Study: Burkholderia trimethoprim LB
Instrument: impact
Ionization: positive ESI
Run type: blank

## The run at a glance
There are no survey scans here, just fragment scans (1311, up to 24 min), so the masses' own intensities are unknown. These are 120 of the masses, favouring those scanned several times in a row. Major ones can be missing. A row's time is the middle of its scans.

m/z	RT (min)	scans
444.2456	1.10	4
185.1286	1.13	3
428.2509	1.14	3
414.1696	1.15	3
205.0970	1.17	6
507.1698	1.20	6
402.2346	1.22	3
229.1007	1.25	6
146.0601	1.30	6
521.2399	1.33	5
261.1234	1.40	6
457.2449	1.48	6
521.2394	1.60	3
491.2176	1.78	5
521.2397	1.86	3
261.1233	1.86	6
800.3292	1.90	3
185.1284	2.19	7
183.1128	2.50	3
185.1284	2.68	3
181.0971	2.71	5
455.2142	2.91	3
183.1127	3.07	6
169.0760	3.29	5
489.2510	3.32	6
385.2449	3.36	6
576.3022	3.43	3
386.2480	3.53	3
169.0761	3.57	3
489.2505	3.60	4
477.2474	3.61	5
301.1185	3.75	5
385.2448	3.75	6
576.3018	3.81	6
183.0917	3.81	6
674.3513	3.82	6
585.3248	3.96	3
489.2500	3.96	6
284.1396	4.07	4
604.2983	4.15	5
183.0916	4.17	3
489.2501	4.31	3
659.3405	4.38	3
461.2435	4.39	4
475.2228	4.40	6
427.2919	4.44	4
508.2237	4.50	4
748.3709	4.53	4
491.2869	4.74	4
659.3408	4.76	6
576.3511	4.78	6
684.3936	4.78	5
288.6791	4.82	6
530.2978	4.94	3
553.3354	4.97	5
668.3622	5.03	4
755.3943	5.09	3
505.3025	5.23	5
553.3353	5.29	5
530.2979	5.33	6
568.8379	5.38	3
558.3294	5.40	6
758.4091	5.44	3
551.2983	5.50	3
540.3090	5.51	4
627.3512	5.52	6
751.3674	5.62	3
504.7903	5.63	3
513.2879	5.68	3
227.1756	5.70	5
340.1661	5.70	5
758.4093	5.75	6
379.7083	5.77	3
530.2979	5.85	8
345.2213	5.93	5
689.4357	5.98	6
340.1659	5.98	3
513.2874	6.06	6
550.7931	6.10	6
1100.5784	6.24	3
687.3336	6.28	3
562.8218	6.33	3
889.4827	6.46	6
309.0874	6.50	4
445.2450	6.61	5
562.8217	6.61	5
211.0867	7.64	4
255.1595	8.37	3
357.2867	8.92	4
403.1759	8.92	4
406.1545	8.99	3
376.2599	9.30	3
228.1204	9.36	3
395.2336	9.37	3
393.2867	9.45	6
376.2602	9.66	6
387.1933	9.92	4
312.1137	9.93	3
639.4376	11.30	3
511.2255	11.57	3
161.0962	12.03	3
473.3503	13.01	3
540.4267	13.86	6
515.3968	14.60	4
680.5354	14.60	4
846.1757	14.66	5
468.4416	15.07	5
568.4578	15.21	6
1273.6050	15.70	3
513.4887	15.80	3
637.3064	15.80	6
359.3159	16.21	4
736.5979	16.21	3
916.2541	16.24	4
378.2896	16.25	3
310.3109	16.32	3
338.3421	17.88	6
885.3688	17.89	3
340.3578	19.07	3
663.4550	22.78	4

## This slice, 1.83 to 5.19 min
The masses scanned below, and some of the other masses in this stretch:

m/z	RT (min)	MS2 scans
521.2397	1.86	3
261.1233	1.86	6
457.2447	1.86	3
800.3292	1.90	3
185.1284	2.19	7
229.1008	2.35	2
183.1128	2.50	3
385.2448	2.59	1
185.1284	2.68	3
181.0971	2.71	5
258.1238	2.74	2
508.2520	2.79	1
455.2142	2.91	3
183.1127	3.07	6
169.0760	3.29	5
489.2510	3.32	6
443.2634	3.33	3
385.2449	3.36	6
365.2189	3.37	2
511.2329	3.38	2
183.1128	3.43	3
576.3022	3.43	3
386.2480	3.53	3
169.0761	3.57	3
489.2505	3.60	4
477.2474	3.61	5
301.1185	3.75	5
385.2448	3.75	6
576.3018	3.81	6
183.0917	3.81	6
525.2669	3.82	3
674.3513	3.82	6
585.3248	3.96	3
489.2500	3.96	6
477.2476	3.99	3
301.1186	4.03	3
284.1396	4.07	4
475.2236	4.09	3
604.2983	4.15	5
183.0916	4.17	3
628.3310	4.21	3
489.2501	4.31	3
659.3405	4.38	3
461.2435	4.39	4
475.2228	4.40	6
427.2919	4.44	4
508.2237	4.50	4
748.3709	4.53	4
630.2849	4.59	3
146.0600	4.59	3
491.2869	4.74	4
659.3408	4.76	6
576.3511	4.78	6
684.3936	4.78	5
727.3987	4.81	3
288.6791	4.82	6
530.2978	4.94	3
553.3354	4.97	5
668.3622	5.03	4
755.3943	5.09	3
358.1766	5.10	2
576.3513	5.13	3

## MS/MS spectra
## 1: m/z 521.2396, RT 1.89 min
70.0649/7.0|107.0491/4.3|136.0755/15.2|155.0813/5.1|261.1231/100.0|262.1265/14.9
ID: Composition C28H33N4O6+; not identified further. Likely class: Carboxylic acids and derivatives.
Fragment ions: 70.0649 = C4H8N+; 107.0491 = C7H7O+; 136.0755 = C8H10NO+; 155.0813 = C7H11N2O2+; 261.1231 = C14H17N2O3+

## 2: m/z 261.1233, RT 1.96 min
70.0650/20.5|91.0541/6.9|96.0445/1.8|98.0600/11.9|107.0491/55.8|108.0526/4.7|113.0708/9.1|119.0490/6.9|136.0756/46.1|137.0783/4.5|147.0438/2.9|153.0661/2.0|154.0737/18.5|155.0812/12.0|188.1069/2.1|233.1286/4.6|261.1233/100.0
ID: [M+H]+, C14H16N2O3, O=C1C(Cc2ccc(O)cc2)N=C(O)C2CCCN12, cyclo(tyrosyl-prolyl) [level 2].
Fragment ions: 70.0650 = C4H8N+ pyrrolinium (proline/pyrrolidine immonium); 91.0541 = C7H7+ benzyl/tropylium; 98.0600 = C5H8NO+ (loss of C9H9NO2); 107.0491 = C7H7O+ hydroxybenzyl; 113.0708 = C5H9N2O+ (loss of C9H8O2); 119.0490 = C8H7O+ (loss of C6H10N2O2); 136.0756 = C8H10NO+ tyrosine immonium; 147.0438 = C9H7O2+ (loss of C5H10N2O); 153.0661 = C7H9N2O2+ (loss of C7H8O); 154.0737 = C7H10N2O2+•; 155.0812 = C7H11N2O2+ (loss of C7H6O); 188.1069 = C12H14NO+ (loss of C2H3NO2); 233.1286 = C13H17N2O2+ (loss of CO); 261.1233 = C14H17N2O3+ precursor

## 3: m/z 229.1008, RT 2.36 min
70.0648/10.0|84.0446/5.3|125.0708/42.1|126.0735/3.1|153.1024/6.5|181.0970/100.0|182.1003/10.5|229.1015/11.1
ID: Composition C10H17N2O2S+; not identified further.
Fragment ions: 70.0648 = C4H8N+ (loss of C6H9NO2S); 84.0446 = C4H6NO+ (loss of C6H11NOS); 125.0708 = C6H9N2O+ (loss of C4H8OS); 153.1024 = C8H13N2O+ (loss of C2H4OS); 181.0970 = C9H13N2O2+ (loss of CH4S); 229.1015 = C10H17N2O2S+ precursor

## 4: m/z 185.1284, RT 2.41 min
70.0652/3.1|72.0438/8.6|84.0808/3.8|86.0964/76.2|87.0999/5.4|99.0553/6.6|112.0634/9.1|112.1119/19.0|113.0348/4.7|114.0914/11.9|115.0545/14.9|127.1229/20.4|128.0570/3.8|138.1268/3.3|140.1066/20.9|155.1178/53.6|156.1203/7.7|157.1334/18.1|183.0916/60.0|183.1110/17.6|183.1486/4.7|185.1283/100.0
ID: Likely formula C9H16N2O2 ([M+H]+, ion C9H17N2O2+).
Fragment ions: 70.0652 = C4H8N+ (loss of C5H9NO2); 72.0438 = C3H6NO+ (loss of C6H11NO); 84.0808 = C5H10N+ (loss of C4H7NO2); 86.0964 = C5H12N+ (loss of C4H5NO2); 99.0553 = C4H7N2O+ (loss of C5H10O); 112.1119 = C7H14N+ (loss of C2H3NO2); 113.0348 = C4H5N2O2+ (loss of C5H12); 114.0914 = C6H12NO+ (loss of C3H5NO); 127.1229 = C7H15N2+ (loss of C2H2O2); 140.1066 = C8H14NO+ (loss of CH3NO); 155.1178 = C8H15N2O+ (loss of CH2O); 157.1334 = C8H17N2O+ (loss of CO); 185.1283 = C9H17N2O2+ precursor
Chance of each structure for C9H16N2O2 [M+H]+: 3-methyl-6-(2-methylpropyl)piperazine-2,5-dione, CC(C)CC1NC(=O)C(C)NC1=O 26%; 3-[(2S)-Butan-2-yl]-6-methylpiperazine-2,5-dione, CCC(C)C1NC(=O)C(C)NC1=O 9%; not listed 65%

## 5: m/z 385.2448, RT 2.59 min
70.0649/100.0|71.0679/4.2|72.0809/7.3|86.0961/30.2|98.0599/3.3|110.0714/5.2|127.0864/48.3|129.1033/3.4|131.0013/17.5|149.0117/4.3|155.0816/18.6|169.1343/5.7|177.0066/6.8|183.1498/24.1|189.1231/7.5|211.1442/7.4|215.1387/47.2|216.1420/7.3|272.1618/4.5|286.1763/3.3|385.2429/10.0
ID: Likely formula C18H32N4O5 ([M+H]+, ion C18H33N4O5+).
Fragment ions: 70.0649 = C4H8N+; 72.0809 = C4H10N+; 86.0961 = C5H12N+; 110.0714 = C5H8N3+; 127.0864 = C6H11N2O+; 155.0816 = C7H11N2O2+; 169.1343 = C9H17N2O+; 183.1498 = C10H19N2O+; 189.1231 = C8H17N2O3+ (loss of C10H16N2O2); 211.1442 = C11H19N2O2+ (loss of C7H14N2O3); 215.1387 = C10H19N2O3+ (loss of C8H14N2O2); 385.2429 = C18H33N4O5+ precursor

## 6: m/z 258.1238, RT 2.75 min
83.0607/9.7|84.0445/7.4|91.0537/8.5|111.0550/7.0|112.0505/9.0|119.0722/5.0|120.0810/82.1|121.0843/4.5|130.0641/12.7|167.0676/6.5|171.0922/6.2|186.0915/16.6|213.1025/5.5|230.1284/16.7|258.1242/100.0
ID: Likely formula C14H15N3O2 ([M+H]+, ion C14H16N3O2+). Likely class: Carboxylic acids and derivatives.
Fragment ions: 83.0607 = C4H7N2+ (loss of C10H9NO2); 84.0445 = C4H6NO+ (loss of C10H10N2O); 91.0537 = C7H7+ (loss of C7H9N3O2); 111.0550 = C5H7N2O+ (loss of C9H9NO); 112.0505 = C4H6N3O+ (loss of C10H10O); 120.0810 = C8H10N+ (loss of C6H6N2O2); 130.0641 = C9H8N+ (loss of C5H8N2O2); 171.0922 = C11H11N2+ (loss of C3H5NO2); 186.0915 = C12H12NO+ (loss of C2H4N2O); 213.1025 = C13H13N2O+ (loss of CH3NO); 230.1284 = C13H16N3O+ (loss of CO); 258.1242 = C14H16N3O2+ precursor
Chance of each structure: 3-[(2R,5R)-5-benzyl-3,6-dioxopiperazin-2-yl]propanenitrile, N#CCCC1NC(=O)C(Cc2ccccc2)NC1=O as [M+H]+ 15%; Cyclo(S-Phe-S-Gln), NC(=O)CCC1NC(=O)C(Cc2ccccc2)NC1=O as [M+H-H2O]+ 6%; not listed 79%

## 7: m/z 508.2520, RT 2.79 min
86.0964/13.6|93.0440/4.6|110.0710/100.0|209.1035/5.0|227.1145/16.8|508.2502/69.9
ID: Composition C22H34N7O7+; not identified further.
Fragment ions: 86.0964 = C5H12N+; 93.0440 = C5H5N2+; 110.0710 = C5H8N3+; 209.1035 = C9H13N4O2+; 227.1145 = C9H15N4O3+; 508.2502 = C22H34N7O7+ precursor

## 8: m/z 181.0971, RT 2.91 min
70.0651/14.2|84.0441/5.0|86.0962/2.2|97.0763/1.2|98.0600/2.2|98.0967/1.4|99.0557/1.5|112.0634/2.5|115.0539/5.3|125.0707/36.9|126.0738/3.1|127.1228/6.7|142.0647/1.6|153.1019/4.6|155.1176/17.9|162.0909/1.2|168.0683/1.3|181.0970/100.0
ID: Composition C9H13N2O2+; not identified further.
Fragment ions: 70.0651 = C4H8N+ (loss of C5H5NO2); 84.0441 = C4H6NO+ (loss of C5H7NO); 98.0600 = C5H8NO+ (loss of C4H5NO); 99.0557 = C4H7N2O+ (loss of C5H6O); 125.0707 = C6H9N2O+ (loss of C3H4O); 153.1019 = C8H13N2O+ (loss of CO); 181.0970 = C9H13N2O2+ precursor

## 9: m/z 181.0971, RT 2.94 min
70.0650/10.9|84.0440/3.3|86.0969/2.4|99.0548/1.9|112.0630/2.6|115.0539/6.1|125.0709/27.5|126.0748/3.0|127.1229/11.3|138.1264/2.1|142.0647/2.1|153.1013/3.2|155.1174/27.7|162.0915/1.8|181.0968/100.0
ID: Composition C9H13N2O2+; not identified further.

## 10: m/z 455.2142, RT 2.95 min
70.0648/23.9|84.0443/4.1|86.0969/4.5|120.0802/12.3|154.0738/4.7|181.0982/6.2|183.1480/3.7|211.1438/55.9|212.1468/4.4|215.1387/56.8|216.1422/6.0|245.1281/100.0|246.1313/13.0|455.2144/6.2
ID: Composition C20H31N4O8+; not identified further. A better scan would help confirm this.
Fragment ions: 70.0648 = C4H8N+; 84.0443 = C4H6NO+; 86.0969 = C5H12N+; 120.0802 = C8H10N+; 211.1438 = C11H19N2O2+; 215.1387 = C10H19N2O3+; 245.1281 = C14H17N2O2+; 455.2144 = C20H31N4O8+ precursor

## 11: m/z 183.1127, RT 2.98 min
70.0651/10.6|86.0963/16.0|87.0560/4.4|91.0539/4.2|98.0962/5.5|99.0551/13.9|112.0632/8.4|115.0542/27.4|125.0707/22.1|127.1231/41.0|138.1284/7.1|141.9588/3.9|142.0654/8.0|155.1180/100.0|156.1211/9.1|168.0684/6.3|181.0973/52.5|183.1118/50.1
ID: Likely formula C9H14N2O2 ([M+H]+, ion C9H15N2O2+).
Fragment ions: 70.0651 = C4H8N+ (loss of C5H7NO2); 86.0963 = C5H12N+ (loss of C4H3NO2); 87.0560 = C3H7N2O+ (loss of C6H8O); 91.0539 = C7H7+ (loss of C2H8N2O2); 98.0962 = C6H12N+ (loss of C3H3NO2); 99.0551 = C4H7N2O+ (loss of C5H8O); 125.0707 = C6H9N2O+ (loss of C3H6O); 127.1231 = C7H15N2+ (loss of C2O2); 155.1180 = C8H15N2O+ (loss of CO); 183.1118 = C9H15N2O2+ precursor

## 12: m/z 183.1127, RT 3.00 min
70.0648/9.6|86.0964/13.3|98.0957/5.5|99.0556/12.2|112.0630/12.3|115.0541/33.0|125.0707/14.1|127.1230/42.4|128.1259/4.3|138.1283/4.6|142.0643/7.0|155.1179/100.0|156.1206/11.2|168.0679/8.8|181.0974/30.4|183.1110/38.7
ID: Likely formula C9H14N2O2 ([M+H]+, ion C9H15N2O2+).
Fragment ions: 70.0648 = C4H8N+ (loss of C5H7NO2); 86.0964 = C5H12N+ (loss of C4H3NO2); 98.0957 = C6H12N+ (loss of C3H3NO2); 99.0556 = C4H7N2O+ (loss of C5H8O); 125.0707 = C6H9N2O+ (loss of C3H6O); 127.1230 = C7H15N2+ (loss of C2O2); 155.1179 = C8H15N2O+ (loss of CO); 183.1110 = C9H15N2O2+ precursor
Chance of each structure for C9H14N2O2 [M+H]+: Cyclo(dehydroala-Leu), C=C1NC(=O)C(CC(C)C)NC1=O 25%; Brevibactin B, CC=C1NC(=O)C(C(C)C)NC1=O 4%; not listed 71%

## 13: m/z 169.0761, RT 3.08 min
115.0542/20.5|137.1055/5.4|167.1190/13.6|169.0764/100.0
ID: [M+H]+ of C11H8N2; a weak lead is Norharman, c1ccc2c(c1)[nH]c1cnccc12 or something close to it.
Fragment ions: 115.0542 = C9H7+ (loss of C2H2N2); 169.0764 = C11H9N2+ precursor
Chance of each structure for C11H8N2 [M+H]+: Norharman, c1ccc2c(c1)[nH]c1cnccc12 46%; 5-Carboline, c1ccc2c(c1)[nH]c1ccncc12 5%; Carboline, c1ccc2c(c1)[nH]c1ncccc12 3%; not listed 46%

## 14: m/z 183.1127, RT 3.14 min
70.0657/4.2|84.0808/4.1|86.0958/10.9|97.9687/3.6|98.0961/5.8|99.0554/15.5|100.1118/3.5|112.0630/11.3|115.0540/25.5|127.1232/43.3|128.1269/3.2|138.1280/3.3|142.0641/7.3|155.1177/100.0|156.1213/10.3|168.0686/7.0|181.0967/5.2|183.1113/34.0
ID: Likely formula C9H14N2O2 ([M+H]+, ion C9H15N2O2+).
Fragment ions: 70.0657 = C4H8N+ (loss of C5H7NO2); 84.0808 = C5H10N+ (loss of C4H5NO2); 86.0958 = C5H12N+ (loss of C4H3NO2); 98.0961 = C6H12N+ (loss of C3H3NO2); 99.0554 = C4H7N2O+ (loss of C5H8O); 127.1232 = C7H15N2+ (loss of C2O2); 155.1177 = C8H15N2O+ (loss of CO); 183.1113 = C9H15N2O2+ precursor
Chance of each structure for C9H14N2O2 [M+H]+: Cyclo(dehydroala-Leu), C=C1NC(=O)C(CC(C)C)NC1=O 25%; Brevibactin B, CC=C1NC(=O)C(C(C)C)NC1=O 4%; not listed 71%

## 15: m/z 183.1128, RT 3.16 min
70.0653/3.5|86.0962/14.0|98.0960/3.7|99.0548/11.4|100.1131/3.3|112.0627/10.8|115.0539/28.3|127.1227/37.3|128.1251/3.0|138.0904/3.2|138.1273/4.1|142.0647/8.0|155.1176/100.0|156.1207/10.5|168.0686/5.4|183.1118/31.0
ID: Likely formula C9H14N2O2 ([M+H]+, ion C9H15N2O2+).
Fragment ions: 86.0962 = C5H12N+ (loss of C4H3NO2); 99.0548 = C4H7N2O+ (loss of C5H8O); 127.1227 = C7H15N2+ (loss of C2O2); 155.1176 = C8H15N2O+ (loss of CO); 183.1118 = C9H15N2O2+ precursor
Chance of each structure for C9H14N2O2 [M+H]+: Cyclo(dehydroala-Leu), C=C1NC(=O)C(CC(C)C)NC1=O 25%; Brevibactin B, CC=C1NC(=O)C(C(C)C)NC1=O 4%; not listed 71%

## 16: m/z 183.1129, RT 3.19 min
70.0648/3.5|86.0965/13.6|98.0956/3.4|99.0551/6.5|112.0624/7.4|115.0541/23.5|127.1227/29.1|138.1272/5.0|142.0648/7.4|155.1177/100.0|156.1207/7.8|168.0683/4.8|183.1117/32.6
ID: Likely formula C9H14N2O2 ([M+H]+, ion C9H15N2O2+).
Fragment ions: 86.0965 = C5H12N+ (loss of C4H3NO2); 99.0551 = C4H7N2O+ (loss of C5H8O); 127.1227 = C7H15N2+ (loss of C2O2); 155.1177 = C8H15N2O+ (loss of CO); 183.1117 = C9H15N2O2+ precursor
Chance of each structure for C9H14N2O2 [M+H]+: Cyclo(dehydroala-Leu), C=C1NC(=O)C(CC(C)C)NC1=O 25%; Brevibactin B, CC=C1NC(=O)C(C(C)C)NC1=O 4%; not listed 71%

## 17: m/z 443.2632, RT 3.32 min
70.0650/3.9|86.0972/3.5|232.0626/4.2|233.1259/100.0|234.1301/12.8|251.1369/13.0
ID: Composition C22H36N4NaO4+; not identified further.
Fragment ions: 233.1259 = C11H18N2NaO2+; 251.1369 = C11H20N2NaO3+ (loss of C11H16N2O)

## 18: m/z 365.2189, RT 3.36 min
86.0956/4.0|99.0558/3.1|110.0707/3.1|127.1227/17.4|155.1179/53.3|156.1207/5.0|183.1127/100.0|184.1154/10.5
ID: Composition C18H29N4O4+; not identified further. Likely class: Carboxylic acids and derivatives.
Fragment ions: 86.0956 = C5H12N+; 127.1227 = C7H15N2+; 155.1179 = C8H15N2O+; 183.1127 = C9H15N2O2+ (loss of C9H14N2O2)

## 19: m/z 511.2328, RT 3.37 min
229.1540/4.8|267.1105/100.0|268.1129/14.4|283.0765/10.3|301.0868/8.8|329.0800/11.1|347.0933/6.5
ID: Composition C28H32N4NaO4+; not identified further. This ion alone may not settle the call.
Fragment ions: 229.1540 = C11H21N2O3+; 267.1105 = C14H16N2NaO2+; 301.0868 = C20H13O3+; 329.0800 = C21H13O4+ (loss of C7H19N4Na)

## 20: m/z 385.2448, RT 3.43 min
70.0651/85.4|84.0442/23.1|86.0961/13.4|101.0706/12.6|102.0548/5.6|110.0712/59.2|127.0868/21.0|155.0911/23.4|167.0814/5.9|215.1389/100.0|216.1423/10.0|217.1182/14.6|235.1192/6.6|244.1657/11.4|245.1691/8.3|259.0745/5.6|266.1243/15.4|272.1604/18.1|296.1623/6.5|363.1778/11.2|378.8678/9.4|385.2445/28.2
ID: Likely formula C18H32N4O5 ([M+H]+, ion C18H33N4O5+). Likely class: Polypeptides.
Fragment ions: 70.0651 = C4H8N+; 84.0442 = C4H6NO+; 86.0961 = C5H12N+; 101.0706 = C4H9N2O+; 102.0548 = C4H8NO2+; 110.0712 = C5H8N3+; 127.0868 = C6H11N2O+; 167.0814 = C8H11N2O2+; 215.1389 = C10H19N2O3+ (loss of C8H14N2O2); 217.1182 = C9H17N2O4+ (loss of C9H16N2O); 244.1657 = C11H22N3O3+ (loss of C7H11NO2); 272.1604 = C12H22N3O4+ (loss of C6H11NO); 385.2445 = C18H33N4O5+ precursor

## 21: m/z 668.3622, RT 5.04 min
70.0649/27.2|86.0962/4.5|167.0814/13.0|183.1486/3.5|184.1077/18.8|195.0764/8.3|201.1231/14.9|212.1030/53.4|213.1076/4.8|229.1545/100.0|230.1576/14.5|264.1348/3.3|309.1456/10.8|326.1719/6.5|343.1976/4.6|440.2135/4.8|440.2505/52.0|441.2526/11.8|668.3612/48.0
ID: Likely formula C30H49N7O10 ([M+H]+, ion C30H50N7O10+).
Fragment ions: 70.0649 = C4H8N+; 86.0962 = C5H12N+; 167.0814 = C8H11N2O2+; 184.1077 = C8H14N3O2+; 195.0764 = C9H11N2O3+; 201.1231 = C9H17N2O3+; 212.1030 = C9H14N3O3+; 229.1545 = C11H21N2O3+; 309.1456 = C16H17N6O+; 343.1976 = C15H27N4O5+; 440.2135 = C19H30N5O7+; 440.2505 = C20H34N5O6+; 668.3612 = C30H50N7O10+ precursor

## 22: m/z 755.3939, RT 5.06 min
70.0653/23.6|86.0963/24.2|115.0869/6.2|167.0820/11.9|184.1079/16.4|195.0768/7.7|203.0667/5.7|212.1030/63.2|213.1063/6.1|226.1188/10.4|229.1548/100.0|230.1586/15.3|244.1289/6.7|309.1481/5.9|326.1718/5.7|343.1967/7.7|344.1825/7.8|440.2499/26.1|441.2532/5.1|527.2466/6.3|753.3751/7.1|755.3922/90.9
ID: Likely formula C33H54N8O12 ([M+H]+, ion C33H55N8O12+).
Fragment ions: 70.0653 = C4H8N+; 86.0963 = C5H12N+; 115.0869 = C5H11N2O+; 167.0820 = C8H11N2O2+; 184.1079 = C8H14N3O2+; 195.0768 = C9H11N2O3+; 212.1030 = C9H14N3O3+; 226.1188 = C10H16N3O3+; 229.1548 = C11H21N2O3+; 244.1289 = C10H18N3O4+; 309.1481 = C20H21O3+; 755.3922 = C33H55N8O12+ precursor

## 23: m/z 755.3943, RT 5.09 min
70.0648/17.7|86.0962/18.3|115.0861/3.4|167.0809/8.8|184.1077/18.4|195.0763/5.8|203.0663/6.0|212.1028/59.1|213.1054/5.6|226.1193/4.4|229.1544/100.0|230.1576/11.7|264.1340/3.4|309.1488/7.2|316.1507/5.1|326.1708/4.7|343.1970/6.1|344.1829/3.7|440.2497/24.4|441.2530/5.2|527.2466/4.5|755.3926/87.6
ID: Likely formula C33H54N8O12 ([M+H]+, ion C33H55N8O12+).
Fragment ions: 70.0648 = C4H8N+; 86.0962 = C5H12N+; 167.0809 = C8H11N2O2+; 184.1077 = C8H14N3O2+; 195.0763 = C9H11N2O3+; 203.0663 = C7H11N2O5+; 212.1028 = C9H14N3O3+; 229.1544 = C11H21N2O3+; 309.1488 = C20H21O3+; 755.3926 = C33H55N8O12+ precursor

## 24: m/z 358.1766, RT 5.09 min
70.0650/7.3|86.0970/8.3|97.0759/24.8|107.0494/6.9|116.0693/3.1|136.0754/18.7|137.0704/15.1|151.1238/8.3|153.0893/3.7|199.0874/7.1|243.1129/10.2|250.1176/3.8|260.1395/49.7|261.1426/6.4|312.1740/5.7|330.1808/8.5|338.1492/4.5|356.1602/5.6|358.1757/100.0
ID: Likely formula C19H23N3O4 ([M+H]+, ion C19H24N3O4+).
Fragment ions: 70.0650 = C4H8N+; 86.0970 = C5H12N+; 97.0759 = C5H9N2+; 107.0494 = C7H7O+; 136.0754 = C8H10NO+; 137.0704 = C7H9N2O+; 151.1238 = C9H15N2+; 243.1129 = C14H15N2O2+ (loss of C5H9NO2); 250.1176 = C12H16N3O3+ (loss of C7H8O); 260.1395 = C14H18N3O2+ (loss of C5H6O2); 330.1808 = C18H24N3O3+ (loss of CO); 358.1757 = C19H24N3O4+ precursor

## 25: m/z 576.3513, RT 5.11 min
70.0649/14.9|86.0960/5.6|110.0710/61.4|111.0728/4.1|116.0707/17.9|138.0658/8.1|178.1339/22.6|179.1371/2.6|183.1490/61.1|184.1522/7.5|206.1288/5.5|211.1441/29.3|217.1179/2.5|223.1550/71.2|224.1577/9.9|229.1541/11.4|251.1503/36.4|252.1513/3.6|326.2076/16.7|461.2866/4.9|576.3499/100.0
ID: Likely formula C28H45N7O6 ([M+H]+, ion C28H46N7O6+). Likely class: Polypeptides.
Fragment ions: 70.0649 = C4H8N+; 86.0960 = C5H12N+; 110.0710 = C5H8N3+; 116.0707 = C5H10NO2+; 138.0658 = C6H8N3O+; 178.1339 = C10H16N3+; 183.1490 = C10H19N2O+; 206.1288 = C11H16N3O+; 211.1441 = C11H19N2O2+; 223.1550 = C11H19N4O+; 229.1541 = C11H21N2O3+; 251.1503 = C12H19N4O2+; 461.2866 = C23H37N6O4+ (loss of C5H9NO2); 576.3499 = C28H46N7O6+ precursor

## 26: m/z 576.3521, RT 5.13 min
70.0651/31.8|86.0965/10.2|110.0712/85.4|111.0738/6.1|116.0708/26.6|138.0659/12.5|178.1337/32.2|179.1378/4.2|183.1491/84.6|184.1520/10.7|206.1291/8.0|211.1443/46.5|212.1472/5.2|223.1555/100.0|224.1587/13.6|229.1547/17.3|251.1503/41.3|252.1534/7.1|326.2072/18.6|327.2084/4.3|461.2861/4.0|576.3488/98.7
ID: Likely formula C28H45N7O6 ([M+H]+, ion C28H46N7O6+).
Fragment ions: 70.0651 = C4H8N+; 86.0965 = C5H12N+; 110.0712 = C5H8N3+; 116.0708 = C5H10NO2+; 138.0659 = C6H8N3O+; 178.1337 = C10H16N3+; 183.1491 = C10H19N2O+; 206.1291 = C11H16N3O+; 211.1443 = C11H19N2O2+; 223.1555 = C11H19N4O+; 229.1547 = C11H21N2O3+; 251.1503 = C12H19N4O2+; 576.3488 = C28H46N7O6+ precursor

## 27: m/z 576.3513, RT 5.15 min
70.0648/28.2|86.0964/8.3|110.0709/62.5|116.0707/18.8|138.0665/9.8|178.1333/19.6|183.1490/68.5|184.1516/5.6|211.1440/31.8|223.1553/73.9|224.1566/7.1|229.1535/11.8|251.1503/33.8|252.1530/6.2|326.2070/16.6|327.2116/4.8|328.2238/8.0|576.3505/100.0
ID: Likely formula C28H45N7O6 ([M+H]+, ion C28H46N7O6+). Likely class: Polypeptides.
Fragment ions: 70.0648 = C4H8N+; 86.0964 = C5H12N+; 110.0709 = C5H8N3+; 116.0707 = C5H10NO2+; 138.0665 = C6H8N3O+; 178.1333 = C10H16N3+; 183.1490 = C10H19N2O+; 211.1440 = C11H19N2O2+; 223.1553 = C11H19N4O+; 229.1535 = C11H21N2O3+; 251.1503 = C12H19N4O2+; 576.3505 = C28H46N7O6+ precursor

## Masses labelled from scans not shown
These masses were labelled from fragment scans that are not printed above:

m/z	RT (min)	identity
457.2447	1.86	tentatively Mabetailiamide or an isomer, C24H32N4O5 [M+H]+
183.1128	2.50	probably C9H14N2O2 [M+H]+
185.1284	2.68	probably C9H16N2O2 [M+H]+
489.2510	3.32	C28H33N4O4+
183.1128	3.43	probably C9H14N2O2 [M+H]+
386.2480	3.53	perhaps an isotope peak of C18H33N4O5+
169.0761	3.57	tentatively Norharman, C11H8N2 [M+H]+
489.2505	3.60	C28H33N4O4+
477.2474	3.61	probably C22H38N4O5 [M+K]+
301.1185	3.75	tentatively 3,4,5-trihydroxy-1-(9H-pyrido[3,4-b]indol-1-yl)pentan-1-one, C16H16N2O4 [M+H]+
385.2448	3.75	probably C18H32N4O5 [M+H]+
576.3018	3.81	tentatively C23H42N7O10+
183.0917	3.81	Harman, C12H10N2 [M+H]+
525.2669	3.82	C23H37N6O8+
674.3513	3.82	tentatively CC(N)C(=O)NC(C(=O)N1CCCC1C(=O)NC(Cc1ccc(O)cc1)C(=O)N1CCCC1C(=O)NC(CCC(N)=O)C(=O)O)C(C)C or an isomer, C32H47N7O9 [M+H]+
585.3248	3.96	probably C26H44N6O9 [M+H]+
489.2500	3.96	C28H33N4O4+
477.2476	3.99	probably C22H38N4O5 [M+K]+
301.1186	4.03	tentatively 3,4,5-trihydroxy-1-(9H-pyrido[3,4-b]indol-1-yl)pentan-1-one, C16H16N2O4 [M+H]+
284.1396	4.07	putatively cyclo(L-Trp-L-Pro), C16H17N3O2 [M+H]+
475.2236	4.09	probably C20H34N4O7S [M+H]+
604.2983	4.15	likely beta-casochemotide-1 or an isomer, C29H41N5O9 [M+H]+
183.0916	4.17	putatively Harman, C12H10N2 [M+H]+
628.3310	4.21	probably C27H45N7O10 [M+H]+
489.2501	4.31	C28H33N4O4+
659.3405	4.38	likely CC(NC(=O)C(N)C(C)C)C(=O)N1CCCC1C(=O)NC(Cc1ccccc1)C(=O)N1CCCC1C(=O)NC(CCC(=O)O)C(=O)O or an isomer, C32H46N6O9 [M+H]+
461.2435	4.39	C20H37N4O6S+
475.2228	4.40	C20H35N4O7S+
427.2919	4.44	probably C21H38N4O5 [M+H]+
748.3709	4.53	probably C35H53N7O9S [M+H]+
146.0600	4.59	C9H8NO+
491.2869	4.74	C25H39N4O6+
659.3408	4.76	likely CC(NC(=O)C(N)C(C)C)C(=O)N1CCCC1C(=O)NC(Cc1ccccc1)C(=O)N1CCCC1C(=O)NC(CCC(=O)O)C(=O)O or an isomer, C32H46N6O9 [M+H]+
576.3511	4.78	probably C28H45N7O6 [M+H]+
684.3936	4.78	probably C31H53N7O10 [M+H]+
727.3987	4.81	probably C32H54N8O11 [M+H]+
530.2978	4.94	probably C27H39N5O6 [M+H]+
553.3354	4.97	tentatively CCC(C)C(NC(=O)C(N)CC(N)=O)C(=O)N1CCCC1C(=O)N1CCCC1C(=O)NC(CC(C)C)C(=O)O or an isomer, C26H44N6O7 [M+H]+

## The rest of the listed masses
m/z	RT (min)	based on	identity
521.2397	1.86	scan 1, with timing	probably [2M+H]+ of the molecule that gives 261.1233 (putatively cyclo(tyrosyl-prolyl))
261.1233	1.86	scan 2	putatively cyclo(tyrosyl-prolyl), C14H16N2O3 [M+H]+
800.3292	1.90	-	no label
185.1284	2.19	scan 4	probably C9H16N2O2 [M+H]+
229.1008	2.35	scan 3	C10H17N2O2S+
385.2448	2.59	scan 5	probably C18H32N4O5 [M+H]+
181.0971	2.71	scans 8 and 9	C9H13N2O2+
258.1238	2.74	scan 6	probably C14H15N3O2 [M+H]+
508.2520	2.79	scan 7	C22H34N7O7+
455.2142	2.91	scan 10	probably C20H31N4O8+
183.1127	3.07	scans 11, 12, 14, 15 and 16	probably C9H14N2O2 [M+H]+
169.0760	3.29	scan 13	tentatively Norharman or an isomer, C11H8N2 [M+H]+
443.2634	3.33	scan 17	C22H36N4NaO4+
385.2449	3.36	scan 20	probably C18H32N4O5 [M+H]+
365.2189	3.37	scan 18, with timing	probably [2M+H]+ of the molecule that gives 183.1128 (C9H14N2O2)
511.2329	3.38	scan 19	probably C28H32N4NaO4+
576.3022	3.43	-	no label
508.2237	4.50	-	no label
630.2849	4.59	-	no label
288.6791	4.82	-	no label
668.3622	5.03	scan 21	probably C30H49N7O10 [M+H]+
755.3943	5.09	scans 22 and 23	probably C33H54N8O12 [M+H]+
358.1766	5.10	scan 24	probably C19H23N3O4 [M+H]+
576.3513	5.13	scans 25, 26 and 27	probably C28H45N7O6 [M+H]+

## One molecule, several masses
- At 1.86 min, 2 masses probably come from one molecule, putatively cyclo(tyrosyl-prolyl) (C14H16N2O3): 261.1233 [M+H]+ and 521.2397 [2M+H]+.
- At 3.43 min, 2 masses probably come from one molecule, C9H14N2O2: 183.1128 [M+H]+ and 365.2189 [2M+H]+.